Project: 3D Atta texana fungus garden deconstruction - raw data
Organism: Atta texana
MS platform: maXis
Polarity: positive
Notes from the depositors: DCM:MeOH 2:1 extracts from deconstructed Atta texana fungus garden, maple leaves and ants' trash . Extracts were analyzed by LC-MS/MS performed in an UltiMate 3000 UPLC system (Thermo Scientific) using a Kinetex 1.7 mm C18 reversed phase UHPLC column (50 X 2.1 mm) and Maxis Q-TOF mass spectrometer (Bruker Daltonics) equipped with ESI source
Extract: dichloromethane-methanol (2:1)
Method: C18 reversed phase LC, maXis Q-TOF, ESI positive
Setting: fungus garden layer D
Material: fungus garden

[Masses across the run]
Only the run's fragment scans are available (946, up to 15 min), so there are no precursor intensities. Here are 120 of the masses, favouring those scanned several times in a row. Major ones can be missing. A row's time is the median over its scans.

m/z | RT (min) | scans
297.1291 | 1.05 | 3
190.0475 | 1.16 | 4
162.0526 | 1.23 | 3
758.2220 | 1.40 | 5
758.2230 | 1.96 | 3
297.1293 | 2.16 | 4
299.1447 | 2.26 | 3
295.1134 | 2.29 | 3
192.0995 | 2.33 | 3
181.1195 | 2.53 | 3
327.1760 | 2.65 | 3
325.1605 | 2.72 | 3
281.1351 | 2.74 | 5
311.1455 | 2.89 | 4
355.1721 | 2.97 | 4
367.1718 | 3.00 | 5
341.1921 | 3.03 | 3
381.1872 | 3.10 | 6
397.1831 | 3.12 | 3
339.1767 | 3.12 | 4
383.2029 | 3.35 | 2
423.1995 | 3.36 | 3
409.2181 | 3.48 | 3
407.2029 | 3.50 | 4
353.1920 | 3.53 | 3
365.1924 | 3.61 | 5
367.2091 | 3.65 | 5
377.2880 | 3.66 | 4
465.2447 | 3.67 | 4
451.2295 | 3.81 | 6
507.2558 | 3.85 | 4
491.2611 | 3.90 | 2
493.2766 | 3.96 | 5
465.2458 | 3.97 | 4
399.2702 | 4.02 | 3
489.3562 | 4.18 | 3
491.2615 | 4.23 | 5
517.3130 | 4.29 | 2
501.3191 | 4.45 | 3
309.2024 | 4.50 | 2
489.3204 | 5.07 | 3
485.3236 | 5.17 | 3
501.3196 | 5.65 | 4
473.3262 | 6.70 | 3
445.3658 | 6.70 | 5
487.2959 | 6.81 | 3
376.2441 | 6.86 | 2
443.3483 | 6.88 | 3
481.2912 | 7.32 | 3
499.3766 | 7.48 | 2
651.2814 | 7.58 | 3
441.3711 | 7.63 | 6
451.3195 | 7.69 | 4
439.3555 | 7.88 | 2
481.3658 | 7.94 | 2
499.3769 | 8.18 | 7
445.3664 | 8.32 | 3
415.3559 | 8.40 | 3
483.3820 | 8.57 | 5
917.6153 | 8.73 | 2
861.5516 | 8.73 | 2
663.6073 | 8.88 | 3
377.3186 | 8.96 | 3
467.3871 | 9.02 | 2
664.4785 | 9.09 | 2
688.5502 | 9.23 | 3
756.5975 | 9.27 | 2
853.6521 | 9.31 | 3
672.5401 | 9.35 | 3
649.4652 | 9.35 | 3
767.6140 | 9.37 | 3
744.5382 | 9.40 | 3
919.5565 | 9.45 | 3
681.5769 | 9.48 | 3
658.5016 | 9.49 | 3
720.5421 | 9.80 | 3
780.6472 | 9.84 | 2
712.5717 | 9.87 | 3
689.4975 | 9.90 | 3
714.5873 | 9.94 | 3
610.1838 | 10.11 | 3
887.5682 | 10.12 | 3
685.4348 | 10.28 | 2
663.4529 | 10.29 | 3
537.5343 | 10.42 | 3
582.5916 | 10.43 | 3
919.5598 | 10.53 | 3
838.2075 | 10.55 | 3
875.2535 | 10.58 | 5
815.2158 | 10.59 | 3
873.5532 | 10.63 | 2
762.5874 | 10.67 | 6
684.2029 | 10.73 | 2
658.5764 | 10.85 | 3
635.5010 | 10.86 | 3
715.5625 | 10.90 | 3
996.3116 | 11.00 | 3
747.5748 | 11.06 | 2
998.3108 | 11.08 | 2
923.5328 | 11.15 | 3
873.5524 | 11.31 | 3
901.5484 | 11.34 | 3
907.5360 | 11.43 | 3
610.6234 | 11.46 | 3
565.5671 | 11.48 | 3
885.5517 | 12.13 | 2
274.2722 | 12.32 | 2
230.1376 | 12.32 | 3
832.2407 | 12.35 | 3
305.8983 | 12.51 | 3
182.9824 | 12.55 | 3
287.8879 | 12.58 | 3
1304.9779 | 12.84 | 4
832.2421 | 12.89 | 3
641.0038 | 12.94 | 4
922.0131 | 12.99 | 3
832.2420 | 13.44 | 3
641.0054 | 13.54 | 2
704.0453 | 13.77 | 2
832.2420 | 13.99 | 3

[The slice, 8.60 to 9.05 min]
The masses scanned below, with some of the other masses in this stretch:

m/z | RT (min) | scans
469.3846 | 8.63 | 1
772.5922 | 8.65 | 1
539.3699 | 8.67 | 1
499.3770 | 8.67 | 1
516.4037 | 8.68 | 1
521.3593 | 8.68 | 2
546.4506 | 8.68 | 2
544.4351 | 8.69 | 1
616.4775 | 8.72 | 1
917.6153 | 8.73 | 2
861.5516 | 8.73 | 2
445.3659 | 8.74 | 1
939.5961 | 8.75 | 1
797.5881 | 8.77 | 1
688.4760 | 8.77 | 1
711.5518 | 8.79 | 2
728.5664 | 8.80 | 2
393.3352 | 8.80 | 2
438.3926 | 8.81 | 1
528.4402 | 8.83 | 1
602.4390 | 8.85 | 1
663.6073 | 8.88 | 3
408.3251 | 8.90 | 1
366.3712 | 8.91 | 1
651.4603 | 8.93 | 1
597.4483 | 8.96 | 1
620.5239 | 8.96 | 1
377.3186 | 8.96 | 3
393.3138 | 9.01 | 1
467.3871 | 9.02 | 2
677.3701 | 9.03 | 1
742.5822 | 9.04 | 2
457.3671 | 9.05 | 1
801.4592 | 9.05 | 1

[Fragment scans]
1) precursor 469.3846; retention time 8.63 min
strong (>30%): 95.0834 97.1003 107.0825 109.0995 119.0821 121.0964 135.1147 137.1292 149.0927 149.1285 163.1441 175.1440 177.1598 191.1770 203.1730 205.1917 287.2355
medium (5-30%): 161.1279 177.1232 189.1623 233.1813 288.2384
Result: By mass alone: 163.1441 C7H19N2O2+, 149.1285 C6H17N2O2+, 121.0964 C4H13N2O2+, 97.1003 C7H13+.

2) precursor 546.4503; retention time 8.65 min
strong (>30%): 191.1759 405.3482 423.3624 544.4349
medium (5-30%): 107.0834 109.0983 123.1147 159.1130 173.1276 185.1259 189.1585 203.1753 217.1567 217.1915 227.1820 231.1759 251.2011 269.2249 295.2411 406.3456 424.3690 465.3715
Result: Ion formula probably C34H60NO4+. Much of the strong signal is not assigned to this ion.

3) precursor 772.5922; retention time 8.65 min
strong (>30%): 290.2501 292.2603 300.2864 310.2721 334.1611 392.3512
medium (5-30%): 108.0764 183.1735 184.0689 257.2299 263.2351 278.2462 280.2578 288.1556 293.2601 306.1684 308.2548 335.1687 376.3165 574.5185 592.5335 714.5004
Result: Ion formula probably C43H82NO10+.

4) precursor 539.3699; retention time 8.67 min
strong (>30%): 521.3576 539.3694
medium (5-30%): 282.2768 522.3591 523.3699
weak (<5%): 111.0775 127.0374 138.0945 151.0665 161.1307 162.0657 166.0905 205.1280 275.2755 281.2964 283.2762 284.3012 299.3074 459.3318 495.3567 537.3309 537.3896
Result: Ion formula probably C32H52NaO5+. This scan alone may not settle the call. Confidence 0.79.
Assigned peaks: 111.0775: C5H12NaO+; 127.0374: C4H8NaO3+; 521.3576: C32H50NaO4+ loss of H2O; 539.3694: C32H52NaO5+ (precursor)

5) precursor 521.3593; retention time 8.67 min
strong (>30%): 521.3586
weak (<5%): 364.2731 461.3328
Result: The ion is C32H50NaO4+. This scan alone may not settle the call.

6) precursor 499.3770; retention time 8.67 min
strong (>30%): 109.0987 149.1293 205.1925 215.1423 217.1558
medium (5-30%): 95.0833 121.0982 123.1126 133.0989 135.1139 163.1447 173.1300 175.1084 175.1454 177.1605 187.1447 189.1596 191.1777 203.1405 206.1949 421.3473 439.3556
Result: The ion is C32H51O4+. This scan alone may not settle the call. Much of the strong signal is not assigned to this ion.

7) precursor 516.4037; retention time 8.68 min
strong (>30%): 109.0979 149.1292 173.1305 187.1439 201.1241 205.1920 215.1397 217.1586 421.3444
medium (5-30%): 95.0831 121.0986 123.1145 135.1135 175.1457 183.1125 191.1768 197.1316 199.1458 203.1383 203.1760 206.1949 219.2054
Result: Ion formula probably C32H54NO4+. This scan alone may not settle the call. Much of the strong signal is not assigned to this ion.

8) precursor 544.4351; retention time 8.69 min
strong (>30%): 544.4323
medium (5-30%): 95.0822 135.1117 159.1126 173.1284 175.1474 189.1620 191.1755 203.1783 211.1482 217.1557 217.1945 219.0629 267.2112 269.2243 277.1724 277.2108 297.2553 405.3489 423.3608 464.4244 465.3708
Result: Ion formula probably C34H58NO4+.

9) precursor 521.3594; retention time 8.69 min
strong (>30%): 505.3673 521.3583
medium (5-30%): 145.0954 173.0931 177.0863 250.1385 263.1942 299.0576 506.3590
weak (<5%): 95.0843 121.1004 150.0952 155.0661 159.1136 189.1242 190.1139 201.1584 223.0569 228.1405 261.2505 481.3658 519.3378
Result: Ion formula probably C32H50NaO4+.

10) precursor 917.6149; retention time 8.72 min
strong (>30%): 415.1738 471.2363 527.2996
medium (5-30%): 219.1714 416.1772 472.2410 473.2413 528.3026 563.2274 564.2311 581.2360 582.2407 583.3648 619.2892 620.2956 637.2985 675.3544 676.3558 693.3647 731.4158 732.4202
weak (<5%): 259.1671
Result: [M+H]+ of C56H84O10; best candidate, uncertain: CC(C)(C)c1cc(CCC(=O)OCC(CO)(COC(=O)CCc2cc(C(C)(C)C)c(O)c(C(C)(C)C)c2)COC(=O)CCc2cc(C(C)(C)C)c(O)c(C(C)(C)C)c2)cc(C(C)(C)C)c1O. This scan alone may not settle the call. Confidence 0.60.
Assigned peaks: 415.1738: C23H27O7+; 471.2363: C27H35O7+; 527.2996: C31H43O7+; 563.2274: C32H35O9+; 581.2360: C32H37O10+; 583.3648: C35H51O7+; 619.2892: C36H43O9+; 637.2985: C36H45O10+; 675.3544: C40H51O9+; 693.3647: C40H53O10+; 731.4158: C44H59O9+ loss of C12H26O
Candidates for C56H84O10 [M+H]+, with the chance of each: CC(C)(C)c1cc(CCC(=O)OCC(CO)(COC(=O)CCc2cc(C(C)(C)C)c(O)c(C(C)(C)C)c2)COC(=O)CCc2cc(C(C)(C)C)c(O)c(C(C)(C)C)c2)cc(C(C)(C)C)c1O 60%; not listed 40%

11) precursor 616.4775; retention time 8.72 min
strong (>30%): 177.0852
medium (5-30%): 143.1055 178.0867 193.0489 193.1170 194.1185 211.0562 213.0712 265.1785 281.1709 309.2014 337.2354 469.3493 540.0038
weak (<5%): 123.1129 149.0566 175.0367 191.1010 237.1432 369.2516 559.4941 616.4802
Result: Likely siloxane background ion. This scan alone may not settle the call. Confidence 0.93.

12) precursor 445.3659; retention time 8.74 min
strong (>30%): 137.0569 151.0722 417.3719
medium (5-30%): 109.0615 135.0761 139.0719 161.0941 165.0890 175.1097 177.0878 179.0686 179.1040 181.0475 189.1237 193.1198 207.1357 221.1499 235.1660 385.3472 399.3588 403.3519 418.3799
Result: Ion formula probably C29H49O3+. This scan alone may not settle the call. Much of the strong signal is not assigned to this ion.

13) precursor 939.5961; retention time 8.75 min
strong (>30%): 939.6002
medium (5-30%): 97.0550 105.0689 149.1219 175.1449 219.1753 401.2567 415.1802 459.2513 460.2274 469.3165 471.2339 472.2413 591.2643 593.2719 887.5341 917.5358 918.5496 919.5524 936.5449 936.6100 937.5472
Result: Elutes with scan 10, and the two masses fit one molecule, C56H84O10, as [M+H]+ there and [M+Na]+ here. That would make the ion C56H84NaO10+.

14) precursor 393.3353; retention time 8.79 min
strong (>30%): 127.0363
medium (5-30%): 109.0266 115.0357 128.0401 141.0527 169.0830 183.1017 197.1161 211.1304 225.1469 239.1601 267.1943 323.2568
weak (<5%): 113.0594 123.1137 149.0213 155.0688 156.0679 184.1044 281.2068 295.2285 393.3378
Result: Ion formula probably C25H45O3+. This scan alone may not settle the call. Much of the strong signal is not assigned to this ion.

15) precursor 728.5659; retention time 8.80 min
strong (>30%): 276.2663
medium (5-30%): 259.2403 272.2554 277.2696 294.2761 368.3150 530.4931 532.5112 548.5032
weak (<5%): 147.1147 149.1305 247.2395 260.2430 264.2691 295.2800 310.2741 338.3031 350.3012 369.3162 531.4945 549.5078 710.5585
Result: The ion is C41H78NO9+. This scan alone may not settle the call.

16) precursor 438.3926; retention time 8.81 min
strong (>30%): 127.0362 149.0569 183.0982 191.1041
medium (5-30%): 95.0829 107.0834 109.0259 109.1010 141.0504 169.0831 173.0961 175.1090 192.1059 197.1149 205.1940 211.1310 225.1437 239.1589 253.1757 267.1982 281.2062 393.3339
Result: Ion formula probably C27H52NO3+. This scan alone may not settle the call. Much of the strong signal is not assigned to this ion.

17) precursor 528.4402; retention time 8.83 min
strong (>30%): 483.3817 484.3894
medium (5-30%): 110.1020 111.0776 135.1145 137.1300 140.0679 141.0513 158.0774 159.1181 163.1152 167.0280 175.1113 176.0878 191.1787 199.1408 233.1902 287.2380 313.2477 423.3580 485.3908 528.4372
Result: Ion formula probably C34H58NO3+. Confidence 0.78.
Assigned peaks: 175.1113: C12H15O+; 191.1787: C14H23+; 233.1902: C16H25O+; 287.2380: C20H31O+; 483.3817: C32H51O3+ loss of C2H7N; 484.3894: C32H52O3+•; 528.4372: C34H58NO3+ (precursor)

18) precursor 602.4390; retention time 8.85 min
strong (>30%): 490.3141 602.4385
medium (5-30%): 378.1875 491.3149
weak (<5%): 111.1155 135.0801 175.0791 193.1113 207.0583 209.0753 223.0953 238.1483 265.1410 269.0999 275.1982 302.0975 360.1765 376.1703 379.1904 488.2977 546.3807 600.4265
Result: Ion formula probably C34H61NNaO6+. Confidence 0.84.
Assigned peaks: 135.0801: C9H11O+; 223.0953: C12H15O4+; 265.1410: C13H22NaO4+; 269.0999: C11H18NaO6+; 275.1982: C16H28NaO2+; 360.1765: C18H27NNaO5+; 378.1875: C18H29NNaO6+; 488.2977: C26H43NNaO6+ loss of C8H18; 490.3141: C26H45NNaO6+ loss of C8H16; 602.4385: C34H61NNaO6+ (precursor)

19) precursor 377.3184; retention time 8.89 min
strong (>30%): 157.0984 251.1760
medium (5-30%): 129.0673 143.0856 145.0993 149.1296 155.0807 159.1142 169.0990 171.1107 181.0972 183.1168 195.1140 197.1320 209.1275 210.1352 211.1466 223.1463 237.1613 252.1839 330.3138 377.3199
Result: Ion formula probably C28H41+. This scan alone may not settle the call. Much of the strong signal is not assigned to this ion.

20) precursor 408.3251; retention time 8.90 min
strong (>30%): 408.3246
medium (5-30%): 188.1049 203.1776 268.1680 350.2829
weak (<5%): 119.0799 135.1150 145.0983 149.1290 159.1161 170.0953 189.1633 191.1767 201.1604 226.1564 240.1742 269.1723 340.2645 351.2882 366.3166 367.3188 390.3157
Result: Ion formula probably C28H42NO+. This scan alone may not settle the call.

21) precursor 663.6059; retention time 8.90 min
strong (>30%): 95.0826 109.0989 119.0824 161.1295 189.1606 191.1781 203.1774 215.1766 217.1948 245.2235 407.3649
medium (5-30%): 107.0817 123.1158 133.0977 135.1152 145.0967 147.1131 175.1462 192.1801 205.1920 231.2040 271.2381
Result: By mass alone: 145.0967 C6H13N2O2+, 107.0817 C3H11N2O2+.

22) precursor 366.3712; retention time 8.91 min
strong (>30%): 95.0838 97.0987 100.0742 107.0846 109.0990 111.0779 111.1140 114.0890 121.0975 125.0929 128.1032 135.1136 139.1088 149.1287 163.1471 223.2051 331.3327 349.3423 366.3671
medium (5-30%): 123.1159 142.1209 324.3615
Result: Losses from the precursor: C2H2O to 324.3615. By mass alone: 123.1159 C9H15+, 107.0846 C8H11+.

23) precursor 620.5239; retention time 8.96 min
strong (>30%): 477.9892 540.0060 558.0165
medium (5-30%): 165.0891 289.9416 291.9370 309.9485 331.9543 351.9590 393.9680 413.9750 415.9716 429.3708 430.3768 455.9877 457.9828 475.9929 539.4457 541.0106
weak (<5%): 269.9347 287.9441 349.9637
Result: Ion formula probably C38H70NO5+. Much of the strong signal is not assigned to this ion.

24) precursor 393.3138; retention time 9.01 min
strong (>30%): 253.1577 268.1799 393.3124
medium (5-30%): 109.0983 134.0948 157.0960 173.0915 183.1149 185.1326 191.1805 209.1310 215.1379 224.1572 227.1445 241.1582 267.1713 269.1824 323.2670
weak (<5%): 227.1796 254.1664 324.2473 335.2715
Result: Ion formula probably C28H41O+. This scan alone may not settle the call.

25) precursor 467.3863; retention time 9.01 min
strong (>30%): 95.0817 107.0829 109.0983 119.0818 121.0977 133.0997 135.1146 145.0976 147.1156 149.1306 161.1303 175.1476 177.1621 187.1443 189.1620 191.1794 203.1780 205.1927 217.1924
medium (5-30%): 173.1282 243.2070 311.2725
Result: Ion formula probably C32H51O2+. This scan alone may not settle the call. Much of the strong signal is not assigned to this ion.

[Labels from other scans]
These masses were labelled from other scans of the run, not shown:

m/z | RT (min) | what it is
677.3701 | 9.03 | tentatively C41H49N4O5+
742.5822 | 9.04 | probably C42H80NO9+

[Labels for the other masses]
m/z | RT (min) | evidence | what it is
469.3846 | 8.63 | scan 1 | unassigned
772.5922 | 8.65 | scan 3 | tentatively C43H82NO10+
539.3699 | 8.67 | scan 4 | tentatively C32H52NaO5+
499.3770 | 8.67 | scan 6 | probably C32H51O4+ (the spectrum may be mixed)
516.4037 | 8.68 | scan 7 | tentatively C32H54NO4+ (the spectrum may be mixed)
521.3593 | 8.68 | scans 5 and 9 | probably C32H50NaO4+
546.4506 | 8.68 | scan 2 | tentatively C34H60NO4+ (the spectrum may be mixed)
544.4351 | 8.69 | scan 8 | tentatively C34H58NO4+
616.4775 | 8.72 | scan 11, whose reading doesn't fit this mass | unassigned
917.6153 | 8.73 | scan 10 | tentatively CC(C)(C)c1cc(CCC(=O)OCC(CO)(COC(=O)CCc2cc(C(C)(C)C)c(O)c(C(C)(C)C)c2)COC(=O)CCc2cc(C(C)(C)C)c(O)c(C(C)(C)C)c2)cc(C(C)(C)C)c1O, C56H84O10 [M+H]+, usually a lab contaminant
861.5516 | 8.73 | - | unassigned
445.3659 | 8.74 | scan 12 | tentatively C29H49O3+ (the spectrum may be mixed)
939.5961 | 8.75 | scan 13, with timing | probably [M+Na]+ of the molecule that gives 917.6153 (C56H84O10), usually a lab contaminant
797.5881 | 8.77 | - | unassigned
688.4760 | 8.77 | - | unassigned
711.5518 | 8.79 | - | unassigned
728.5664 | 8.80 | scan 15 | probably C41H78NO9+
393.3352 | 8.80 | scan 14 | tentatively C25H45O3+ (the spectrum may be mixed)
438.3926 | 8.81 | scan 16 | tentatively C27H52NO3+ (the spectrum may be mixed)
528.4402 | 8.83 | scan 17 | tentatively C34H58NO3+
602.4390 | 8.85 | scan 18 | tentatively C34H61NNaO6+
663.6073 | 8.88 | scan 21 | unassigned
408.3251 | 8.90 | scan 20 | tentatively C28H42NO+
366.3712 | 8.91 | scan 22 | unassigned
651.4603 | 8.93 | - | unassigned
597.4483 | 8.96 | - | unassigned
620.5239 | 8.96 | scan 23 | tentatively C38H70NO5+ (the spectrum may be mixed)
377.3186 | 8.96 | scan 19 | tentatively C28H41+ (the spectrum may be mixed)
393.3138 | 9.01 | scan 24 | tentatively C28H41O+
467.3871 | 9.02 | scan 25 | tentatively C32H51O2+ (the spectrum may be mixed)
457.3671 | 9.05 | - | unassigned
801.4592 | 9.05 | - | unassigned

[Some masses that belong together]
- At 8.73 min, 2 masses probably come from one molecule, tentatively CC(C)(C)c1cc(CCC(=O)OCC(CO)(COC(=O)CCc2cc(C(C)(C)C)c(O)c(C(C)(C)C)c2)COC(=O)CCc2cc(C(C)(C)C)c(O)c(C(C)(C)C)c2)cc(C(C)(C)C)c1O (C56H84O10), usually a lab contaminant: 917.6153 [M+H]+ and 939.5961 [M+Na]+.